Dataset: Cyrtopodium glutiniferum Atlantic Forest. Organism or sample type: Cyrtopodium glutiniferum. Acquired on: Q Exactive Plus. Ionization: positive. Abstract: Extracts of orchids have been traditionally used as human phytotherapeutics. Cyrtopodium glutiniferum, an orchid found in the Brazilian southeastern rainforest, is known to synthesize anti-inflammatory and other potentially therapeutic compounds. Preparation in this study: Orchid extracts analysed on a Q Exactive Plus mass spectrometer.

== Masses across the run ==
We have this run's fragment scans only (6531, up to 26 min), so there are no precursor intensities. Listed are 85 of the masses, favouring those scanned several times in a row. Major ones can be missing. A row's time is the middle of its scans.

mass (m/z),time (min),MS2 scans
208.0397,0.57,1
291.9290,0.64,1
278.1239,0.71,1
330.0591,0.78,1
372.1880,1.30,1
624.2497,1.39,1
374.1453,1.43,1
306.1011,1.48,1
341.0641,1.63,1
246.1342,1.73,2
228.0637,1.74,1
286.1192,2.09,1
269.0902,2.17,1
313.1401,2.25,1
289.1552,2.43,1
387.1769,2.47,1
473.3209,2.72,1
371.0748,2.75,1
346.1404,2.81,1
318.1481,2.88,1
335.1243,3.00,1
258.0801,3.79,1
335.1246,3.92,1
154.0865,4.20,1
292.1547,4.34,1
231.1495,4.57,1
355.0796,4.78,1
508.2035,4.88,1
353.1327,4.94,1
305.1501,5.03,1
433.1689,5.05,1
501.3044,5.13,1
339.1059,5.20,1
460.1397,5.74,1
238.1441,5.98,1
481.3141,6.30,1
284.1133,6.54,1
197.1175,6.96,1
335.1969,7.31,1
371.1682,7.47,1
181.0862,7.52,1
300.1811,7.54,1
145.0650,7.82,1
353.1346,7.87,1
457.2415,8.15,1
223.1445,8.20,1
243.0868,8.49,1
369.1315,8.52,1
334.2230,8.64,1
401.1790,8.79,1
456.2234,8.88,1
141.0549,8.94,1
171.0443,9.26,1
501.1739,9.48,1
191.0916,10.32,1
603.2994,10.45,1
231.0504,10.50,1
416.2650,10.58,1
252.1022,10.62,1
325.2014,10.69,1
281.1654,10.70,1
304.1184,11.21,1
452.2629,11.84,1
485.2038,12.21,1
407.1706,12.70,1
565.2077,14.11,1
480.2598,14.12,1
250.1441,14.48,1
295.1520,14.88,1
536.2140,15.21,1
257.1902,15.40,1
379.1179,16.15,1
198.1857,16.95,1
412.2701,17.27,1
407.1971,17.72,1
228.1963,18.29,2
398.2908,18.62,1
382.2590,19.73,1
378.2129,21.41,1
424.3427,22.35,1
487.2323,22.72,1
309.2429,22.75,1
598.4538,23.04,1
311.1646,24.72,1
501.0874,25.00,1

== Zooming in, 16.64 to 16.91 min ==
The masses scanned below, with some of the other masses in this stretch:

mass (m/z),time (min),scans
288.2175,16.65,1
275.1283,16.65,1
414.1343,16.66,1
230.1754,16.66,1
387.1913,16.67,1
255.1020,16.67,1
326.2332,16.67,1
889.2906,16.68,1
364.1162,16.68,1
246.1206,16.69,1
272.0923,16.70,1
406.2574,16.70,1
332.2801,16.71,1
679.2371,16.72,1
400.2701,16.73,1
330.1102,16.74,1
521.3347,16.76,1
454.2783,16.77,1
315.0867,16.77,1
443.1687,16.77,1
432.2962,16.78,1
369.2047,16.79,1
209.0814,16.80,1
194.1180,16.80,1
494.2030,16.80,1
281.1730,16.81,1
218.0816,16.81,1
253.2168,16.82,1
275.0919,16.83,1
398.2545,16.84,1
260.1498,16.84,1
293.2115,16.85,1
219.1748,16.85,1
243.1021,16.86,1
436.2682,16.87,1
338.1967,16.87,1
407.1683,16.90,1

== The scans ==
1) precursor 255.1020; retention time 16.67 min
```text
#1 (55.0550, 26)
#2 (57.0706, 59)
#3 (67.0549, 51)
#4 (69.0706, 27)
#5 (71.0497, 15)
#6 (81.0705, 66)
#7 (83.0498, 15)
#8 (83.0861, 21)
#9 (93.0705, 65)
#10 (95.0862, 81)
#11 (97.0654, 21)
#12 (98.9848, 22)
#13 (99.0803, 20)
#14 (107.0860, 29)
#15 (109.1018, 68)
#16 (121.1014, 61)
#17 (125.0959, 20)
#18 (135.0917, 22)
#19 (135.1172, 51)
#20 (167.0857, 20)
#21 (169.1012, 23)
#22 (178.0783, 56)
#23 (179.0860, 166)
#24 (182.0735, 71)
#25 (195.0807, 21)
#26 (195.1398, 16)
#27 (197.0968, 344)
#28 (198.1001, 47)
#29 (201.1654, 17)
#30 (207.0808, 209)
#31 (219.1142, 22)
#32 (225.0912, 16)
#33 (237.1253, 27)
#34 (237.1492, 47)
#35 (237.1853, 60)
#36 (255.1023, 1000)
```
The ion is C16H15O3+. (p = 0.99).
Peaks:
  55.0550 C4H7+
  57.0706 C4H9+
  67.0549 C5H7+
  69.0706 C5H9+
  71.0497 C4H7O+
  81.0705 C6H9+
  83.0498 C5H7O+
  93.0705 C7H9+
  97.0654 C6H9O+
  107.0860 C8H11+
  167.0857 C13H11+ (C3H4O3 lost)
  169.1012 C13H13+ (C3H2O3 lost)
  178.0783 C14H10+•
  179.0860 C14H11+ (C2H4O3 lost)
  182.0735 C13H10O+•
  195.0807 C14H11O+ (C2H4O2 lost)
  197.0968 C14H13O+ (C2H2O2 lost)
  207.0808 C15H11O+ (CH4O2 lost)
  225.0912 C15H13O2+ (CH2O lost)
  255.1023 precursor

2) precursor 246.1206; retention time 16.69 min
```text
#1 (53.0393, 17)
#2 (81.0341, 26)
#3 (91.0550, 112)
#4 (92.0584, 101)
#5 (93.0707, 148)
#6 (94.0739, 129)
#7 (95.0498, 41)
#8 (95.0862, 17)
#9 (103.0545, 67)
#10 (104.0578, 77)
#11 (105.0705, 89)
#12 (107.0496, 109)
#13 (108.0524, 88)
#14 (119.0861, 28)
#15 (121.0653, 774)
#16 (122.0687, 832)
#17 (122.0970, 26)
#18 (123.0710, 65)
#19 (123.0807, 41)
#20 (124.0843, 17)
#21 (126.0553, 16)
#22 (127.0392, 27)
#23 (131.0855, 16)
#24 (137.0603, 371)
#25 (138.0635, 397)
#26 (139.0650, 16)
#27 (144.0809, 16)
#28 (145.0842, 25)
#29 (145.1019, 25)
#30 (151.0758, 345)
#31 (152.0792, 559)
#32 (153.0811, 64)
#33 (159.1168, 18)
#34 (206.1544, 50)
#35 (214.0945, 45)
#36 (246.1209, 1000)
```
Best ion formula, uncertain: C15H17O3+. What was isolated is the M+1 isotope of that ion.

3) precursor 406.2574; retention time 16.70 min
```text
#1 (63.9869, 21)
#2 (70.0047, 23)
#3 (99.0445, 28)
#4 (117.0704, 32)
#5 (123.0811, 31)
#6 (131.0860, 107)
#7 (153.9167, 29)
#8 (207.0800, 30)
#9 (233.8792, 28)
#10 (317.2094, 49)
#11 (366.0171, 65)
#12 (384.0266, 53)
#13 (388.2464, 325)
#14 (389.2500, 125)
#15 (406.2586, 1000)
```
Best ion formula, uncertain: C21H37NNaO5+.

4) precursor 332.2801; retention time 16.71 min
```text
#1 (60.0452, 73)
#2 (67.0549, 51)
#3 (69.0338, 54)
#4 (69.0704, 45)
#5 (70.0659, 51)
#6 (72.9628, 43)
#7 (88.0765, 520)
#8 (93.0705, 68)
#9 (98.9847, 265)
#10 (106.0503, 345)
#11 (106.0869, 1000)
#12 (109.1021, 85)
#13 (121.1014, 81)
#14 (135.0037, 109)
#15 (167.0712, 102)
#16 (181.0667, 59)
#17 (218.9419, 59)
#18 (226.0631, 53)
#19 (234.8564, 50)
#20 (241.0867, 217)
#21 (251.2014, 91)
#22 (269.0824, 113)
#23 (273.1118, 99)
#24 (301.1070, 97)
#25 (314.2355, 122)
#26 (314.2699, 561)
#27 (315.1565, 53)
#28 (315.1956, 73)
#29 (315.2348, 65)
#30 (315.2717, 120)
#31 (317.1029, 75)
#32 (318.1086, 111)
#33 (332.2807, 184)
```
The ion is C18H38NO4+. (p = 0.94).
Peaks:
  60.0452 C2H6NO+
  67.0549 C5H7+
  69.0338 C4H5O+
  69.0704 C5H9+
  70.0659 C4H8N+
  88.0765 C4H10NO+
  93.0705 C7H9+
  106.0503 C3H8NO3+
  106.0869 C4H12NO2+
  109.1021 C8H13+
  121.1014 C9H13+
  251.2014 C16H27O2+
  314.2699 C18H36NO3+ (H2O lost)
  332.2807 precursor

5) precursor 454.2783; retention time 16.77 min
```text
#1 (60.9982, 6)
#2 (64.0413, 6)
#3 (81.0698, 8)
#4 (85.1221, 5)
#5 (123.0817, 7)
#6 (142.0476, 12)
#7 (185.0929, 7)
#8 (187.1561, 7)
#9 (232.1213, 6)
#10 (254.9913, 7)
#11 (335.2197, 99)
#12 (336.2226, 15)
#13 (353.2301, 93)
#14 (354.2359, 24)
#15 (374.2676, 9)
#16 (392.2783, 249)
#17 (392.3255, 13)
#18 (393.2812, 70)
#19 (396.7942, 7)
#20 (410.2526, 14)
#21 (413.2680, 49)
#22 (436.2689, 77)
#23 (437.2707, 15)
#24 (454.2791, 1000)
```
Likely formula C22H41NO7 ([M+Na]+, ion C22H41NNaO7+). (p = 0.98).
Peaks:
  142.0476 C4H9NNaO3+
  392.2783 C21H39NNaO4+ (CH2O3 lost)
  410.2526 C20H37NNaO6+ (C2H4O lost)
  436.2689 C22H39NNaO6+ (H2O lost)
  454.2791 precursor

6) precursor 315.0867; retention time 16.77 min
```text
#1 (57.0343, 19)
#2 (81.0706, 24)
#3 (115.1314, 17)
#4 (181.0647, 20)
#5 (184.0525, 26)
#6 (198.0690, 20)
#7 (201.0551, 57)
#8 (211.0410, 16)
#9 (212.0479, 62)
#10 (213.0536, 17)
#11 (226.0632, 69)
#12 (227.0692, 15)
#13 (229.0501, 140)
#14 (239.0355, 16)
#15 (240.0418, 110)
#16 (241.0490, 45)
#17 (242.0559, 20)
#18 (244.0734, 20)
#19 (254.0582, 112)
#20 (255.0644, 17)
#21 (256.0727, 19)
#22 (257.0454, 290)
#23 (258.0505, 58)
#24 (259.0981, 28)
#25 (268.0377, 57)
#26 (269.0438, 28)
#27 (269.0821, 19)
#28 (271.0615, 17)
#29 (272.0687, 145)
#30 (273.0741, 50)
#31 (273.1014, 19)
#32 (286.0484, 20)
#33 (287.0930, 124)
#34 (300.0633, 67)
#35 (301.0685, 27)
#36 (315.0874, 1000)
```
The ion is C17H15O6+. (p = 1.00).
Peaks:
  57.0343 C3H5O+
  81.0706 C6H9+
  201.0551 C12H9O3+
  211.0410 C13H7O3+
  212.0479 C13H8O3+•
  226.0632 C14H10O3+•
  229.0501 C13H9O4+ (C4H6O2 lost)
  254.0582 C15H10O4+•
  257.0454 C14H9O5+ (C3H6O lost)
  259.0981 C15H15O4+ (C2O2 lost)
  268.0377 C15H8O5+•
  269.0821 C16H13O4+ (CH2O2 lost)
  271.0615 C15H11O5+ (C2H4O lost)
  272.0687 C15H12O5+•
  287.0930 C16H15O5+ (CO lost)
  315.0874 precursor

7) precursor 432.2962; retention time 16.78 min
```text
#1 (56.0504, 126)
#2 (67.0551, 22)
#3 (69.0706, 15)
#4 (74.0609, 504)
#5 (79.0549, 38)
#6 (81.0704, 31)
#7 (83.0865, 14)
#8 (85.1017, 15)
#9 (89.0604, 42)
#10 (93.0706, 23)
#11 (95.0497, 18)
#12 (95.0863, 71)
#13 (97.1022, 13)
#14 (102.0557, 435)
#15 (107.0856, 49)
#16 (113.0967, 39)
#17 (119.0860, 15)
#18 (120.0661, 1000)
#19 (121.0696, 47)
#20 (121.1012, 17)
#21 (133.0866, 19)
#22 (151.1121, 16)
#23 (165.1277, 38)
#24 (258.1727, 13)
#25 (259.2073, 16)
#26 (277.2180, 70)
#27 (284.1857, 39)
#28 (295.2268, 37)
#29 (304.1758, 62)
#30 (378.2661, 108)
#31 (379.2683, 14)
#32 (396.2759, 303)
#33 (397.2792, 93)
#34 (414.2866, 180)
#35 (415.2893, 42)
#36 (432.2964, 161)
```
Elutes with scan 5, and the two masses fit one molecule, C22H41NO7, as [M+Na]+ there and [M+H]+ here. That would make the ion C22H42NO7+.
Peaks:
  56.0504 C3H6N+
  74.0609 C3H8NO+
  89.0604 C4H9O2+
  95.0863 C7H11+
  102.0557 C4H8NO2+
  107.0856 C8H11+
  120.0661 C4H10NO3+
  378.2661 C22H36NO4+ (3 H2O lost)
  396.2759 C22H38NO5+ (2 H2O lost)
  414.2866 C22H40NO6+ (H2O lost)
  432.2964 precursor

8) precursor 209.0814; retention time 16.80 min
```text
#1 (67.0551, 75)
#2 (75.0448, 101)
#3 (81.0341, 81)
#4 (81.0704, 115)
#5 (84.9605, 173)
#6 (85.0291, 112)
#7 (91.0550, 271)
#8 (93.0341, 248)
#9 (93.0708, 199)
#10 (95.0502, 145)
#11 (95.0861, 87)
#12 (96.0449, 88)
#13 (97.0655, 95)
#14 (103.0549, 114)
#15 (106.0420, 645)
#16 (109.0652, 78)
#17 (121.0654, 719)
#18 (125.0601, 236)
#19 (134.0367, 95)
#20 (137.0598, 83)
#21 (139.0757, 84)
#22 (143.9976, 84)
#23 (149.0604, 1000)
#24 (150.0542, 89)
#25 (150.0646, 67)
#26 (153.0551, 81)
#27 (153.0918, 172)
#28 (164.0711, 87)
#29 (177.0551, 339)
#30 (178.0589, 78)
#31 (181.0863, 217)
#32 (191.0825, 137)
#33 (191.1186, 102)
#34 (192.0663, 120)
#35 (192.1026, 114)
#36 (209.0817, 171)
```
The ion is C11H13O4+. (p = 1.00).
Peaks:
  67.0551 C5H7+
  75.0448 C3H7O2+
  81.0341 C5H5O+
  81.0704 C6H9+
  85.0291 C4H5O2+
  91.0550 C7H7+
  93.0341 C6H5O+
  93.0708 C7H9+
  95.0502 C6H7O+
  95.0861 C7H11+
  97.0655 C6H9O+
  103.0549 C8H7+
  106.0420 C7H6O+•
  109.0652 C7H9O+
  121.0654 C8H9O+ (C3H4O3 lost)
  125.0601 C7H9O2+ (C4H4O2 lost)
  137.0598 C8H9O2+ (C3H4O2 lost)
  139.0757 C8H11O2+ (C3H2O2 lost)
  149.0604 C9H9O2+ (C2H4O2 lost)
  153.0551 C8H9O3+ (C3H4O lost)
  153.0918 C9H13O2+ (C2O2 lost)
  177.0551 C10H9O3+ (CH4O lost)
  181.0863 C10H13O3+ (CO lost)
  209.0817 precursor

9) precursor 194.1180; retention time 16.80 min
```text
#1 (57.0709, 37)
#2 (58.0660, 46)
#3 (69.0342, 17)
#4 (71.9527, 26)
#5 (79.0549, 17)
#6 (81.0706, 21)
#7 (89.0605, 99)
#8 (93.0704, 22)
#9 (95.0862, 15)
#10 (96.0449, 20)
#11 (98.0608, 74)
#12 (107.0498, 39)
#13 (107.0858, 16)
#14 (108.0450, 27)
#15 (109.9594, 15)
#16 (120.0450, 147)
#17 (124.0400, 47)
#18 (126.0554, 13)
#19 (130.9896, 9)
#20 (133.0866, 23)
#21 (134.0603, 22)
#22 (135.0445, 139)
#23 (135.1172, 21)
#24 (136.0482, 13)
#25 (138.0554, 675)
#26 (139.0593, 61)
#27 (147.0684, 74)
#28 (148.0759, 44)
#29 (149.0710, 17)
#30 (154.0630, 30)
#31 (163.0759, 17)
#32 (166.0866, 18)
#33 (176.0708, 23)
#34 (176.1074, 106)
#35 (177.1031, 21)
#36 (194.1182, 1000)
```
Likely formula C11H15NO2 ([M+H]+, ion C11H16NO2+). (p = 0.87).
Peaks:
  57.0709 C4H9+
  58.0660 C3H8N+
  98.0608 C5H8NO+ (C6H8O lost)
  107.0498 C7H7O+ (C4H9NO lost)
  108.0450 C6H6NO+ (C5H10O lost)
  120.0450 C7H6NO+ (C4H10O lost)
  124.0400 C6H6NO2+ (C5H10 lost)
  135.0445 C8H7O2+ (C3H9N lost)
  138.0554 C7H8NO2+ (C4H8 lost)
  147.0684 C9H9NO+•
  148.0759 C9H10NO+ (C2H6O lost)
  176.1074 C11H14NO+ (H2O lost)
  194.1182 precursor

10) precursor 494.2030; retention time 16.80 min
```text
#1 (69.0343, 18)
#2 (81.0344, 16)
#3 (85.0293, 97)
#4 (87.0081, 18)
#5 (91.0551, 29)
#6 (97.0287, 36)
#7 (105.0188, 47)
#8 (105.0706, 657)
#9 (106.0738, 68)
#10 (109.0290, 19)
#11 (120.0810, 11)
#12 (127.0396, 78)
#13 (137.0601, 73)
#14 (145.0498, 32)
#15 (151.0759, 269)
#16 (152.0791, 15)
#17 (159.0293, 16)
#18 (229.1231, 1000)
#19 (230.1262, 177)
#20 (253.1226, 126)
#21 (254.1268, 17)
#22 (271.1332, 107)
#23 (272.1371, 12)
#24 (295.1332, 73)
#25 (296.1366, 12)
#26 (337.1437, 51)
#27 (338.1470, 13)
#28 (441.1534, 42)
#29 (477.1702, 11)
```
Likely formula C24H28O10 ([M+NH4]+, ion C24H32NO10+). (p = 0.99). Likely class: Stilbenes.
Peaks:
  85.0293 C4H5O2+
  105.0188 C3H5O4+
  105.0706 C8H9+
  127.0396 C6H7O3+
  137.0601 C8H9O2+
  151.0759 C9H11O2+
  229.1231 C15H17O2+
  253.1226 C17H17O2+

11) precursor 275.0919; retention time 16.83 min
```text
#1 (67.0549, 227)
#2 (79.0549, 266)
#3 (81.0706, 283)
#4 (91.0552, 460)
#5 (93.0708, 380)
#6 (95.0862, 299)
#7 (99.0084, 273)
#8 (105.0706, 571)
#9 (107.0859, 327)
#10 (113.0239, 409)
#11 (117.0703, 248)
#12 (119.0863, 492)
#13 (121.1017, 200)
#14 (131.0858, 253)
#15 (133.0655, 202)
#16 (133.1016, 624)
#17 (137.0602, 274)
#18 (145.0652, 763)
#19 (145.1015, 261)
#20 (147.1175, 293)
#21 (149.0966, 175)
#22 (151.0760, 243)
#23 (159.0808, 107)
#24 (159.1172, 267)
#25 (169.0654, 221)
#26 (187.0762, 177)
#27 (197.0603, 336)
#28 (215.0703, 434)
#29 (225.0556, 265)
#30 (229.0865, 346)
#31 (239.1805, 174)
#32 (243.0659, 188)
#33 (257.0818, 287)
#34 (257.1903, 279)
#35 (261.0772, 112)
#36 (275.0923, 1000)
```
The ion is C15H15O5+. (p = 0.99).
Peaks:
  67.0549 C5H7+
  79.0549 C6H7+
  81.0706 C6H9+
  91.0552 C7H7+
  93.0708 C7H9+
  95.0862 C7H11+
  99.0084 C4H3O3+
  105.0706 C8H9+
  107.0859 C8H11+
  113.0239 C5H5O3+
  117.0703 C9H9+
  119.0863 C9H11+
  131.0858 C10H11+
  133.0655 C9H9O+
  137.0602 C8H9O2+
  145.0652 C10H9O+
  145.1015 C11H13+
  151.0760 C9H11O2+
  159.0808 C11H11O+
  159.1172 C12H15+
  169.0654 C12H9O+
  187.0762 C12H11O2+ (C3H4O3 lost)
  197.0603 C13H9O2+ (C2H6O3 lost)
  225.0556 C14H9O3+
  229.0865 C14H13O3+ (CH2O2 lost)
  243.0659 C14H11O4+ (CH4O lost)
  257.0818 C15H13O4+ (H2O lost)
  261.0772 C14H13O5+ (CH2 lost)
  275.0923 precursor

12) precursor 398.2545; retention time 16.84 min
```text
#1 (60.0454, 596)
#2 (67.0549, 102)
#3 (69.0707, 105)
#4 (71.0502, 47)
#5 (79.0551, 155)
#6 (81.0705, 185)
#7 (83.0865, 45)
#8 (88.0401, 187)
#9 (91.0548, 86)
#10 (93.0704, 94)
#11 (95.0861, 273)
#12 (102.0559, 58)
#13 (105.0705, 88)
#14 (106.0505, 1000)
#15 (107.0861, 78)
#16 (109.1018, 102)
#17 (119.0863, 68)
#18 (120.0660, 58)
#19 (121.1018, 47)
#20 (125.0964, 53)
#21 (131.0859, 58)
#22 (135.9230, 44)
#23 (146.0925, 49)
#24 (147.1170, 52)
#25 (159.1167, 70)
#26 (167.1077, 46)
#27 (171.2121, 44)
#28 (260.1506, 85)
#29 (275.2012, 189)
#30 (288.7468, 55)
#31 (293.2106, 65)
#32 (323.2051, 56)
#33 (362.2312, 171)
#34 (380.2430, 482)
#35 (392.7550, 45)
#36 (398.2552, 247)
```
The ion is C21H36NO6+. (p = 1.00).
Peaks:
  60.0454 C2H6NO+
  67.0549 C5H7+
  69.0707 C5H9+
  71.0502 C4H7O+
  79.0551 C6H7+
  81.0705 C6H9+
  83.0865 C6H11+
  88.0401 C3H6NO2+
  91.0548 C7H7+
  93.0704 C7H9+
  95.0861 C7H11+
  102.0559 C4H8NO2+
  105.0705 C8H9+
  106.0505 C3H8NO3+
  107.0861 C8H11+
  109.1018 C8H13+
  119.0863 C9H11+
  120.0660 C4H10NO3+
  121.1018 C9H13+
  125.0964 C8H13O+
  131.0859 C10H11+
  147.1170 C11H15+
  159.1167 C12H15+
  167.1077 C10H15O2+
  171.2121 C12H27+
  260.1506 C12H22NO5+
  275.2012 C18H27O2+
  398.2552 precursor

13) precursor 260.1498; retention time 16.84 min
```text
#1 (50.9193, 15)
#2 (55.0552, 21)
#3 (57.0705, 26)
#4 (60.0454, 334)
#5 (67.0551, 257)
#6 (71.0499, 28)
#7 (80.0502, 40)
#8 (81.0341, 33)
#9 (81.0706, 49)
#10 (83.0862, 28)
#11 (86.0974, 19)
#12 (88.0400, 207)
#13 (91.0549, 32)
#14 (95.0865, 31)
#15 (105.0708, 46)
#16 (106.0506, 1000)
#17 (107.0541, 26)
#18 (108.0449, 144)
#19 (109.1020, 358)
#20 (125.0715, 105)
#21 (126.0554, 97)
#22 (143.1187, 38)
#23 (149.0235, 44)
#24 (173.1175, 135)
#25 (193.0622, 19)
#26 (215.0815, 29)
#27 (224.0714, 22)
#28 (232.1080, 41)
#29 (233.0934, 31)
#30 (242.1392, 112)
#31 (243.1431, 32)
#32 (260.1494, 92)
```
Likely formula C12H21NO5 ([M+H]+, ion C12H22NO5+). (p = 0.97).
Peaks:
  60.0454 C2H6NO+
  67.0551 C5H7+
  80.0502 C5H6N+
  81.0706 C6H9+
  88.0400 C3H6NO2+
  105.0708 C8H9+
  106.0506 C3H8NO3+
  108.0449 C6H6NO+
  109.1020 C8H13+
  126.0554 C6H8NO2+
  173.1175 C9H17O3+ (C3H5NO2 lost)
  242.1392 C12H20NO4+ (H2O lost)
  260.1494 precursor

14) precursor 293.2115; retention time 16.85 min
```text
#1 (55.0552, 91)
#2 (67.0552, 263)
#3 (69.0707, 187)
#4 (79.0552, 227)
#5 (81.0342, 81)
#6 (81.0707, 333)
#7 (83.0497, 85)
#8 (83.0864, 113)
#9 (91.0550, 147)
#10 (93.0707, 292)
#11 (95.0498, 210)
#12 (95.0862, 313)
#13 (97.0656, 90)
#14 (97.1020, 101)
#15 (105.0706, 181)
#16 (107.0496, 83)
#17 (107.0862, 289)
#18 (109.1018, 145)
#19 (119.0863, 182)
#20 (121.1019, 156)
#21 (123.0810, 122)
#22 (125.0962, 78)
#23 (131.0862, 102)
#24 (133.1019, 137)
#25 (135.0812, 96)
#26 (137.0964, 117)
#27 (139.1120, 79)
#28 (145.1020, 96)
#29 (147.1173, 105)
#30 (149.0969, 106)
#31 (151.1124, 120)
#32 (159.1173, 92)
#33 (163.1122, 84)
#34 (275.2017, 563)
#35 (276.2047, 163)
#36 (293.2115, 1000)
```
The ion is C18H29O3+. (p = 1.00). Likely class: Fatty Acyls.
Peaks:
  55.0552 C4H7+
  67.0552 C5H7+
  69.0707 C5H9+
  79.0552 C6H7+
  81.0342 C5H5O+
  81.0707 C6H9+
  83.0497 C5H7O+
  83.0864 C6H11+
  91.0550 C7H7+
  93.0707 C7H9+
  95.0498 C6H7O+
  95.0862 C7H11+
  97.0656 C6H9O+
  97.1020 C7H13+
  105.0706 C8H9+
  107.0496 C7H7O+
  107.0862 C8H11+
  109.1018 C8H13+
  119.0863 C9H11+
  121.1019 C9H13+
  123.0810 C8H11O+
  125.0962 C8H13O+
  131.0862 C10H11+
  133.1019 C10H13+
  135.0812 C9H11O+
  137.0964 C9H13O+
  139.1120 C9H15O+
  145.1020 C11H13+
  147.1173 C11H15+
  149.0969 C10H13O+
  151.1124 C10H15O+
  159.1173 C12H15+
  163.1122 C11H15O+
  275.2017 C18H27O2+ (H2O lost)
  293.2115 precursor

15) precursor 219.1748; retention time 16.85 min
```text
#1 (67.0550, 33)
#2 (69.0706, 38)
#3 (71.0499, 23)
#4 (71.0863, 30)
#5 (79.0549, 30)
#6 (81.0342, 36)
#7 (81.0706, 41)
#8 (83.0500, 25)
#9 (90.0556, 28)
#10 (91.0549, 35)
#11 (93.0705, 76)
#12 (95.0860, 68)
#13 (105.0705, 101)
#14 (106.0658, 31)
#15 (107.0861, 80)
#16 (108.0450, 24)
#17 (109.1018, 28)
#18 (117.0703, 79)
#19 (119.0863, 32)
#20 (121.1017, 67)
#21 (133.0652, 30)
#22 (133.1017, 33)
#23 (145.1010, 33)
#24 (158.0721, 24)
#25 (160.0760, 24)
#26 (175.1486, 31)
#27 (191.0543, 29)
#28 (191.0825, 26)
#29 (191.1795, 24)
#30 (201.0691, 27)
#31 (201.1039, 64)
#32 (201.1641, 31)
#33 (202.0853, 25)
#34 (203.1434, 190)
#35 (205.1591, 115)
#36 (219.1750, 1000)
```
The ion is C15H23O+. (p = 1.00).
Peaks:
  67.0550 C5H7+
  69.0706 C5H9+
  71.0499 C4H7O+
  71.0863 C5H11+
  79.0549 C6H7+
  81.0342 C5H5O+
  81.0706 C6H9+
  83.0500 C5H7O+
  91.0549 C7H7+
  93.0705 C7H9+
  95.0860 C7H11+
  105.0705 C8H9+
  107.0861 C8H11+
  109.1018 C8H13+
  117.0703 C9H9+
  119.0863 C9H11+
  121.1017 C9H13+ (C6H10O lost)
  133.0652 C9H9O+ (C6H14 lost)
  133.1017 C10H13+ (C5H10O lost)
  145.1010 C11H13+ (C4H10O lost)
  175.1486 C13H19+ (C2H4O lost)
  191.1795 C14H23+ (CO lost)
  201.1641 C15H21+ (H2O lost)
  203.1434 C14H19O+ (CH4 lost)
  205.1591 C14H21O+ (CH2 lost)
  219.1750 precursor

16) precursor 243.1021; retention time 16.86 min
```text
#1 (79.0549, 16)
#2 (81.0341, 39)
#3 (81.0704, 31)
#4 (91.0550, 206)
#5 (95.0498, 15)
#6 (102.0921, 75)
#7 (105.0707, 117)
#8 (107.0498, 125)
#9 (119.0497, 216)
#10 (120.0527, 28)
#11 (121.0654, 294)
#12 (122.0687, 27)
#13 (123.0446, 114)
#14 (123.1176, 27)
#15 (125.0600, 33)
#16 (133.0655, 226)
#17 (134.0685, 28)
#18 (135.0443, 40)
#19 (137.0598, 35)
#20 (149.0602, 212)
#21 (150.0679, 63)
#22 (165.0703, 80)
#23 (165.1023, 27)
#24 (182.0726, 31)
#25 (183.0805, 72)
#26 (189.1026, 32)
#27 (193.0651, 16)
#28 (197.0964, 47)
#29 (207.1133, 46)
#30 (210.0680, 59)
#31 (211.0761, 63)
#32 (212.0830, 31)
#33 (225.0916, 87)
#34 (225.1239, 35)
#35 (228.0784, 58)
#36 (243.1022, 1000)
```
[M+H]+ of C15H14O3; probably Pinostilbene, COc1cc(O)cc(C=Cc2ccc(O)cc2)c1 or a near isomer. (p = 0.78). Likely class: Stilbenes.
Peaks:
  79.0549 C6H7+
  81.0341 C5H5O+
  81.0704 C6H9+
  91.0550 C7H7+
  95.0498 C6H7O+
  105.0707 C8H9+
  107.0498 C7H7O+
  119.0497 C8H7O+
  121.0654 C8H9O+
  123.0446 C7H7O2+
  125.0600 C7H9O2+
  133.0655 C9H9O+
  135.0443 C8H7O2+
  137.0598 C8H9O2+
  149.0602 C9H9O2+ (C6H6O lost)
  150.0679 C9H10O2+•
  165.0703 C13H9+ (C2H6O3 lost)
  182.0726 C13H10O+•
  183.0805 C13H11O+ (C2H4O2 lost)
  193.0651 C14H9O+
  197.0964 C14H13O+ (CH2O2 lost)
  210.0680 C14H10O2+•
  211.0761 C14H11O2+ (CH4O lost)
  225.0916 C15H13O2+ (H2O lost)
  228.0784 C14H12O3+•
  243.1022 precursor
Possible structures for C15H14O3 [M+H]+ (probability):
  Pinostilbene, COc1cc(O)cc(C=Cc2ccc(O)cc2)c1: 18%
  3-[2-(2-hydroxyphenyl)ethenyl]-5-methoxyphenol, COc1cc(O)cc(C=Cc2ccccc2O)c1: 11%
  Desoxyrhapontigenin, COc1ccc(C=Cc2cc(O)cc(O)c2)cc1: 5%
  3-[(E)-2-(3-hydroxyphenyl)ethenyl]-5-methoxyphenol, COc1cc(O)cc(C=Cc2cccc(O)c2)c1: 3%
  none of these: 63%

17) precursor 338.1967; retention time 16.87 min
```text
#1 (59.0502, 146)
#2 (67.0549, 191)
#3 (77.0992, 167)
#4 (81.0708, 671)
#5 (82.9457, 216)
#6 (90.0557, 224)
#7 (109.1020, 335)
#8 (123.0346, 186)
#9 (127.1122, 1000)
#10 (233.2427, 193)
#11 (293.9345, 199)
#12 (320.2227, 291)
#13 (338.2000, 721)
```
Ranked ion formulas (unconfirmed): C18H28NO5+, score 0.70. Assuming C18H28NO5+: fragment formulas: 127.1122 C8H15O+, 109.1020 C8H13+, 90.0557 C3H8NO2+, 81.0708 C6H9+, 67.0549 C5H7+, 59.0502 C3H7O+. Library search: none.

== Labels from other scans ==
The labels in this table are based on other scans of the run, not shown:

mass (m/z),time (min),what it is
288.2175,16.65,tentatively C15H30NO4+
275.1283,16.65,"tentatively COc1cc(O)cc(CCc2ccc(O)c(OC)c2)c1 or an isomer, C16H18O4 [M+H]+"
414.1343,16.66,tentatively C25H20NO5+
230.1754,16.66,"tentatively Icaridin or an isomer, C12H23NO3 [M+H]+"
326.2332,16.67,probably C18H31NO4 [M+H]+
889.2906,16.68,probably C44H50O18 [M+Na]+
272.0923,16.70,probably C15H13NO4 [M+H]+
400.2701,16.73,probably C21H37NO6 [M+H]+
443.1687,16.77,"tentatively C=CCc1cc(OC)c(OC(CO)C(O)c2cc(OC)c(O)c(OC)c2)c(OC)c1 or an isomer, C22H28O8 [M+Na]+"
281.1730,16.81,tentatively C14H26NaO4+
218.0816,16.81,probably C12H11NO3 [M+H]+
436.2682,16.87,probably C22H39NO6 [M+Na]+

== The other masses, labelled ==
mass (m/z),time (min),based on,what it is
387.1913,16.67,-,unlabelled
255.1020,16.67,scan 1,C16H15O3+
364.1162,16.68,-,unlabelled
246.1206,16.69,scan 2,perhaps an isotope peak of C15H17O3+
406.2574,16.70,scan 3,tentatively C21H37NNaO5+
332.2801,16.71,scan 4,C18H38NO4+
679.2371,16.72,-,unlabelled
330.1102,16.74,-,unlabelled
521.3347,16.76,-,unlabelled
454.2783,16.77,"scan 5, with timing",probably [M+Na]+ of the molecule that gives 432.2962 (C22H41NO7)
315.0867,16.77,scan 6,C17H15O6+
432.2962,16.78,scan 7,probably C22H41NO7 [M+H]+
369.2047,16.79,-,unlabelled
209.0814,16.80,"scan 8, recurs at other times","C11H13O4+ (perhaps background, or a peak's tail)"
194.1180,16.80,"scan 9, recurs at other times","probably C11H15NO2 [M+H]+ (perhaps background, or a peak's tail)"
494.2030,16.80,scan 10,probably C24H28O10 [M+NH4]+
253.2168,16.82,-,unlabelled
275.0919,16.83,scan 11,C15H15O5+
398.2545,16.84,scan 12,C21H36NO6+
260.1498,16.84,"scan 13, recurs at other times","probably C12H21NO5 [M+H]+ (perhaps background, or a peak's tail)"
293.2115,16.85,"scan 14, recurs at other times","C18H29O3+ (perhaps background, or a peak's tail)"
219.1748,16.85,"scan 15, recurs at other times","C15H23O+ (perhaps background, or a peak's tail)"
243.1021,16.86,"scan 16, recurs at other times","likely Pinostilbene or an isomer, C15H14O3 [M+H]+ (perhaps background, or a peak's tail)"
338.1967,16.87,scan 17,unlabelled
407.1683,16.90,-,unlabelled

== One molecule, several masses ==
- At 16.78 min, 2 masses probably come from one molecule, C22H41NO7: 432.2962 [M+H]+ and 454.2783 [M+Na]+.